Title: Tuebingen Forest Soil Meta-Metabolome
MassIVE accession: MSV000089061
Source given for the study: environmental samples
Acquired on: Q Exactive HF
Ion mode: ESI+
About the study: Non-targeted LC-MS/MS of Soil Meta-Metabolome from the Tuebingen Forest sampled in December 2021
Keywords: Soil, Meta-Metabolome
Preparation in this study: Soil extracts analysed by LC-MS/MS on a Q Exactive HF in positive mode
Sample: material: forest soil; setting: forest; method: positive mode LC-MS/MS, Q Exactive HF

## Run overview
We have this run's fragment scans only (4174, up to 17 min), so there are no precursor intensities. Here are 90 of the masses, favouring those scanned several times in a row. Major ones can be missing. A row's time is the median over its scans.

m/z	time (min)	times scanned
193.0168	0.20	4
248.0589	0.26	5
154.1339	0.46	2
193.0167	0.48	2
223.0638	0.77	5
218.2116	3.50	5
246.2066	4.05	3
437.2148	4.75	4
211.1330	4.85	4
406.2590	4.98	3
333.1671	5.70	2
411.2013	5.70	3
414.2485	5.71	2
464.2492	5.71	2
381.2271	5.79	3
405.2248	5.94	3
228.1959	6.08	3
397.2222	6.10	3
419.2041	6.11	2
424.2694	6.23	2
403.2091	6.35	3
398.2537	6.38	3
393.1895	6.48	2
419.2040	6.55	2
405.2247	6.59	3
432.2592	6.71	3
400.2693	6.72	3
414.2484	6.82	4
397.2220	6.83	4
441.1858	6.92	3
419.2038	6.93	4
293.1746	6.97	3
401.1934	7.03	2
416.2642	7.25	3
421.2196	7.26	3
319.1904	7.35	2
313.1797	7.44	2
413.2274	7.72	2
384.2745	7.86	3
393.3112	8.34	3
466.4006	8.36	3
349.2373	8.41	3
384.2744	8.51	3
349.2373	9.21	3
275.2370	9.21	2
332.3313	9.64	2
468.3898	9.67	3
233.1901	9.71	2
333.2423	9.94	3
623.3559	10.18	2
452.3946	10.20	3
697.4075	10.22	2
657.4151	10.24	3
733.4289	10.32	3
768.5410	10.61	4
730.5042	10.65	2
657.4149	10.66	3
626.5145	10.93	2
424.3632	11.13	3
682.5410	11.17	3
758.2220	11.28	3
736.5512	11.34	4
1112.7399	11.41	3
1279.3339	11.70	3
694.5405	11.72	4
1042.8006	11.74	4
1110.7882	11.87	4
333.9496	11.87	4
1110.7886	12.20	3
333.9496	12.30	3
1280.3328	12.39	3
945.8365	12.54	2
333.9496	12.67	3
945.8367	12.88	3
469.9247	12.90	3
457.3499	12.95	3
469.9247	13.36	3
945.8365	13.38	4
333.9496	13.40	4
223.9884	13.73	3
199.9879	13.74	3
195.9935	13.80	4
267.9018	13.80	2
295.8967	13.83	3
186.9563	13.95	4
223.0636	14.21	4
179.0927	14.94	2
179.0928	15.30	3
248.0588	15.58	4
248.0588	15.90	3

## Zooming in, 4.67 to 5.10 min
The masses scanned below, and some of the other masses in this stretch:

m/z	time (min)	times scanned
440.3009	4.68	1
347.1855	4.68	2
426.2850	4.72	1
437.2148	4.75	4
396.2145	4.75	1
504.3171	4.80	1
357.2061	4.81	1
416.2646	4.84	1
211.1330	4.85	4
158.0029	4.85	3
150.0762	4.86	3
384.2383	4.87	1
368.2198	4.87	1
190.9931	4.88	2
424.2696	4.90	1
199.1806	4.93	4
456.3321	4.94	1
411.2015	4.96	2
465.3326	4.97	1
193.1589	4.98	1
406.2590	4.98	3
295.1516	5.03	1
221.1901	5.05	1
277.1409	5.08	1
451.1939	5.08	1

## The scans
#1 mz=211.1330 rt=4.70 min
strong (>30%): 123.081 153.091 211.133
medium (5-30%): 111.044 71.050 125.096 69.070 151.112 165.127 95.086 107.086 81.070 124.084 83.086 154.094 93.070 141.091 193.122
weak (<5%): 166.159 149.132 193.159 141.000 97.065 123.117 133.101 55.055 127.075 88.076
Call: Ion formula C12H19O3+; adduct and structure open.
Fragment ions: 55.055 C4H7+; 69.070 C5H9+; 71.050 C4H7O+; 81.070 C6H9+; 83.086 C6H11+; 93.070 C7H9+; 95.086 C7H11+; 97.065 C6H9O+; 107.086 C8H11+; 111.044 C6H7O2+; 123.081 C8H11O+; 123.117 C9H15+; 125.096 C8H13O+; 127.075 C7H11O2+; 141.091 C8H13O2+; 149.132 C11H17+; 151.112 C10H15O+; 153.091 C9H13O2+; 165.127 C11H17O+; 193.122 C12H17O2+; 211.133 precursor

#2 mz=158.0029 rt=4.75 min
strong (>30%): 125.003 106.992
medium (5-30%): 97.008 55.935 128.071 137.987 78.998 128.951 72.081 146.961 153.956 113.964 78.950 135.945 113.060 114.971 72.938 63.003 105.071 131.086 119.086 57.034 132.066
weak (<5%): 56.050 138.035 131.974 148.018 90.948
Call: No confident formula. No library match.

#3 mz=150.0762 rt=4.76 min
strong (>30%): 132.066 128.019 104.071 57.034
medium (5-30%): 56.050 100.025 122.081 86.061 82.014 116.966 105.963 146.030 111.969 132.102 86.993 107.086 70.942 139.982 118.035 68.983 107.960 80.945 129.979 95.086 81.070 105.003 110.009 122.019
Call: Ion C5H12NO4+, likely [M+H]+ of C5H11NO4; structure open.

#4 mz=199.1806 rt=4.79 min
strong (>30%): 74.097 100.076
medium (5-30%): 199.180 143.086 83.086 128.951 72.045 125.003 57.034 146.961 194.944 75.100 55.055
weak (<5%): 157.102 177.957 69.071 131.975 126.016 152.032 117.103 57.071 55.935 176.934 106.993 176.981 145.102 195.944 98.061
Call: Ion C11H23N2O+, likely [M+H]+ of C11H22N2O; structure open. Class: Organic carbonic acids and derivatives.
Fragment ions: 55.055 C4H7+; 57.034 C3H5O+; 69.071 C5H9+; 72.045 C3H6NO+; 74.097 C4H12N+; 83.086 C6H11+; 100.076 C5H10NO+; 199.180 precursor
Candidates for C11H22N2O [M+H]+, with the chance of each: 3-cyclohexyl-1,1-diethylurea, CCN(CC)C(=O)NC1CCCCC1 45%; something else 55%

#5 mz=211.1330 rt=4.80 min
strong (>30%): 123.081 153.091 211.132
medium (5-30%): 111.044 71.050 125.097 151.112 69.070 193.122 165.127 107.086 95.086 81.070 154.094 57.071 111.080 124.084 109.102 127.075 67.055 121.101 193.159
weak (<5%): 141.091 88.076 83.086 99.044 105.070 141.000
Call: Ion formula C12H19O3+; adduct and structure open.
Fragment ions: 57.071 C4H9+; 67.055 C5H7+; 69.070 C5H9+; 71.050 C4H7O+; 81.070 C6H9+; 83.086 C6H11+; 95.086 C7H11+; 99.044 C5H7O2+; 105.070 C8H9+; 107.086 C8H11+; 109.102 C8H13+; 111.044 C6H7O2+; 111.080 C7H11O+; 123.081 C8H11O+; 125.097 C8H13O+; 127.075 C7H11O2+; 141.091 C8H13O2+; 151.112 C10H15O+; 153.091 C9H13O2+; 165.127 C11H17O+; 193.122 C12H17O2+; 211.132 precursor

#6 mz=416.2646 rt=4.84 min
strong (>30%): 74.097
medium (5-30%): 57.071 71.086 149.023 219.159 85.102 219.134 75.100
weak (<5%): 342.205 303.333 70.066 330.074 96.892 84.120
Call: Tentative composition C21H38NO7+. Another ion of the same compound would help confirm this.
Fragment ions: 57.071 C4H9+; 71.086 C5H11+; 74.097 C4H12N+; 85.102 C6H13+; 149.023 C8H5O3+; 219.159 C11H23O4+

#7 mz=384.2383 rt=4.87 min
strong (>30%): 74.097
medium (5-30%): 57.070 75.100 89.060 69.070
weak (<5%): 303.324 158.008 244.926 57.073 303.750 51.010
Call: Ion formula C20H34NO6+; adduct and structure open. This scan alone may not settle the call.
Fragment ions: 57.070 C4H9+; 69.070 C5H9+; 89.060 C4H9O2+

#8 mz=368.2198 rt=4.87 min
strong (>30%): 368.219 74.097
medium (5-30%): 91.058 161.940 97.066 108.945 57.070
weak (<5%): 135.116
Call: Tentative composition C18H35KNO4+. Another ion of the same compound would help confirm this.
Fragment ions: 57.070 C4H9+; 74.097 C4H12N+; 97.066 C6H9O+; 368.219 precursor

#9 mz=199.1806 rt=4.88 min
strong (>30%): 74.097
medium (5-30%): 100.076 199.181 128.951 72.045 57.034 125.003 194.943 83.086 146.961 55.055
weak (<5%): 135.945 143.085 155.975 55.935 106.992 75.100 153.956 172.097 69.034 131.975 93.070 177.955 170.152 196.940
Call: Ion C11H23N2O+, likely [M+H]+ of C11H22N2O; structure open.
Fragment ions: 55.055 C4H7+; 57.034 C3H5O+; 72.045 C3H6NO+; 74.097 C4H12N+; 83.086 C6H11+; 100.076 C5H10NO+; 199.181 precursor
Candidates for C11H22N2O [M+H]+, with the chance of each: 3-cyclohexyl-1,1-diethylurea, CCN(CC)C(=O)NC1CCCCC1 45%; something else 55%

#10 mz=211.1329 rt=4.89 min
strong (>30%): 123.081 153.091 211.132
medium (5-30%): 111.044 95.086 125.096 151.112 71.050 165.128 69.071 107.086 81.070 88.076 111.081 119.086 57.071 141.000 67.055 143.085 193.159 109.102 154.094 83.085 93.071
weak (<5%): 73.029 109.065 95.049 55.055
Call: Ion formula C12H19O3+; adduct and structure open.
Fragment ions: 55.055 C4H7+; 57.071 C4H9+; 67.055 C5H7+; 69.071 C5H9+; 71.050 C4H7O+; 73.029 C3H5O2+; 81.070 C6H9+; 83.085 C6H11+; 93.071 C7H9+; 95.049 C6H7O+; 95.086 C7H11+; 107.086 C8H11+; 109.065 C7H9O+; 109.102 C8H13+; 111.044 C6H7O2+; 111.081 C7H11O+; 119.086 C9H11+; 123.081 C8H11O+; 125.096 C8H13O+; 143.085 C11H11+; 151.112 C10H15O+; 153.091 C9H13O2+; 165.128 C11H17O+; 211.132 precursor

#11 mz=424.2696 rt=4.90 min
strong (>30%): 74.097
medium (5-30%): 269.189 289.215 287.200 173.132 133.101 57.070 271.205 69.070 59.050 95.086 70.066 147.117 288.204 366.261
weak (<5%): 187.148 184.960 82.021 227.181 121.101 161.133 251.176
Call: Ion formula C23H38NO6+; adduct and structure open. Another ion of the same compound would help confirm this.
Fragment ions: 57.070 C4H9+; 59.050 C3H7O+; 69.070 C5H9+; 70.066 C4H8N+; 74.097 C4H12N+; 95.086 C7H11+; 147.117 C11H15+; 161.133 C12H17+; 187.148 C14H19+

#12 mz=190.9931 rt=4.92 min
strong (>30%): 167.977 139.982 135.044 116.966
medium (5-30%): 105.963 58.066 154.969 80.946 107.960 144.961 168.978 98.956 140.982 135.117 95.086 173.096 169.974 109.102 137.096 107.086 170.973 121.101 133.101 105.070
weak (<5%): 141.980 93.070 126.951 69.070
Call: Likely inorganic or metal-containing ion.

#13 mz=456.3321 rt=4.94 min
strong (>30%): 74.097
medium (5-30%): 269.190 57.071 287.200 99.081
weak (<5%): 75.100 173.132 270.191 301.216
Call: Small ions: 99.081 C6H11O+, 74.097 C4H12N+. Tentative formulas, best first: C25H46NO6+ 0.34. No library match.

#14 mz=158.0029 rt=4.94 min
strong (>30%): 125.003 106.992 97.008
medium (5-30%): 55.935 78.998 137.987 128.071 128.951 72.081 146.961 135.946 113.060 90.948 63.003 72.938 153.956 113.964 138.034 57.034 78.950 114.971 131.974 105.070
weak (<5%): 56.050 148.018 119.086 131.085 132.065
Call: No confident formula. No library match.

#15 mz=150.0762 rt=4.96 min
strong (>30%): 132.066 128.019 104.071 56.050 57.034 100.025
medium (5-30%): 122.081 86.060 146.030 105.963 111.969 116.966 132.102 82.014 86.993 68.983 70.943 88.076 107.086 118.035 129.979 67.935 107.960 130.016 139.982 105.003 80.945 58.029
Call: Ion C5H12NO4+, likely [M+H]+ of C5H11NO4; structure open. Some main peaks are unassigned, so the spectrum may be mixed.

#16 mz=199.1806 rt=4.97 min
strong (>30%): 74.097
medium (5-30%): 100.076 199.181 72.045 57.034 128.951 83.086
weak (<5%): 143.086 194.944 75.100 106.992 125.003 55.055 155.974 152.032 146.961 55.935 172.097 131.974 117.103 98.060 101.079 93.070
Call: Ion C11H23N2O+, likely [M+H]+ of C11H22N2O; structure open. Class: Organic carbonic acids and derivatives.
Fragment ions: 57.034 C3H5O+; 72.045 C3H6NO+; 74.097 C4H12N+; 83.086 C6H11+; 100.076 C5H10NO+; 199.181 precursor
Candidates for C11H22N2O [M+H]+, with the chance of each: 3-cyclohexyl-1,1-diethylurea, CCN(CC)C(=O)NC1CCCCC1 45%; something else 55%

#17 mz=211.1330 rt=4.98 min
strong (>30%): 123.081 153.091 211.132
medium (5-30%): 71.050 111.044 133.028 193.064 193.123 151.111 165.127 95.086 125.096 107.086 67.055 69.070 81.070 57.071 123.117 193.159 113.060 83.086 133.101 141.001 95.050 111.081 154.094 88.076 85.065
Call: Ion formula C12H19O3+; adduct and structure open.
Fragment ions: 57.071 C4H9+; 67.055 C5H7+; 69.070 C5H9+; 71.050 C4H7O+; 81.070 C6H9+; 83.086 C6H11+; 85.065 C5H9O+; 95.050 C6H7O+; 95.086 C7H11+; 107.086 C8H11+; 111.044 C6H7O2+; 111.081 C7H11O+; 113.060 C6H9O2+; 123.081 C8H11O+; 123.117 C9H15+; 125.096 C8H13O+; 151.111 C10H15O+; 153.091 C9H13O2+; 165.127 C11H17O+; 193.123 C12H17O2+; 211.132 precursor

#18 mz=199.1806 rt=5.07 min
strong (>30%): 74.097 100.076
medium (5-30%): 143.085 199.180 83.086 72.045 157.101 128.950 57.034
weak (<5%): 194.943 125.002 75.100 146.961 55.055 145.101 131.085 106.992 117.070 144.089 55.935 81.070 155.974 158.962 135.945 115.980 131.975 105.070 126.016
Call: Ion C11H23N2O+, likely [M+H]+ of C11H22N2O; structure open.
Fragment ions: 55.055 C4H7+; 57.034 C3H5O+; 72.045 C3H6NO+; 74.097 C4H12N+; 83.086 C6H11+; 100.076 C5H10NO+; 199.180 precursor
Candidates for C11H22N2O [M+H]+, with the chance of each: 3-cyclohexyl-1,1-diethylurea, CCN(CC)C(=O)NC1CCCCC1 45%; something else 55%

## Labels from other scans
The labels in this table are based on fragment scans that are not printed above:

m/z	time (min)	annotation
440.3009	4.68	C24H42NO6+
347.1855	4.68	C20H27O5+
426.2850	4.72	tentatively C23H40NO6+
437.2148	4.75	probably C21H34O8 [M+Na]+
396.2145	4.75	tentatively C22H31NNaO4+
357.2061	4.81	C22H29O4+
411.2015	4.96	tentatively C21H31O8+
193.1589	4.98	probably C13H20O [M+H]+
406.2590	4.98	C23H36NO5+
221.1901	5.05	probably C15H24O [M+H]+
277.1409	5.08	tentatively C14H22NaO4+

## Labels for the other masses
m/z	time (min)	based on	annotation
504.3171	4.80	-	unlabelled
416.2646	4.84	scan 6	tentatively C21H38NO7+
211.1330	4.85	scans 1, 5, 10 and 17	C12H19O3+
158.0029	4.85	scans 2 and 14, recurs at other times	unlabelled (perhaps background, or a peak's tail)
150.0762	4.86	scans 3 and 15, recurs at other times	probably C5H11NO4 [M+H]+ (perhaps background, or a peak's tail)
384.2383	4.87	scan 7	probably C20H34NO6+
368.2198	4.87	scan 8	tentatively C18H35KNO4+
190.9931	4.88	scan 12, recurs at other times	probably an inorganic or metal-containing ion (perhaps background, or a peak's tail)
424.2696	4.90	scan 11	probably C23H38NO6+
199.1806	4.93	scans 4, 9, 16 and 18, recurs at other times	probably C11H22N2O [M+H]+ (perhaps background, or a peak's tail)
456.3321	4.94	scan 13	unlabelled
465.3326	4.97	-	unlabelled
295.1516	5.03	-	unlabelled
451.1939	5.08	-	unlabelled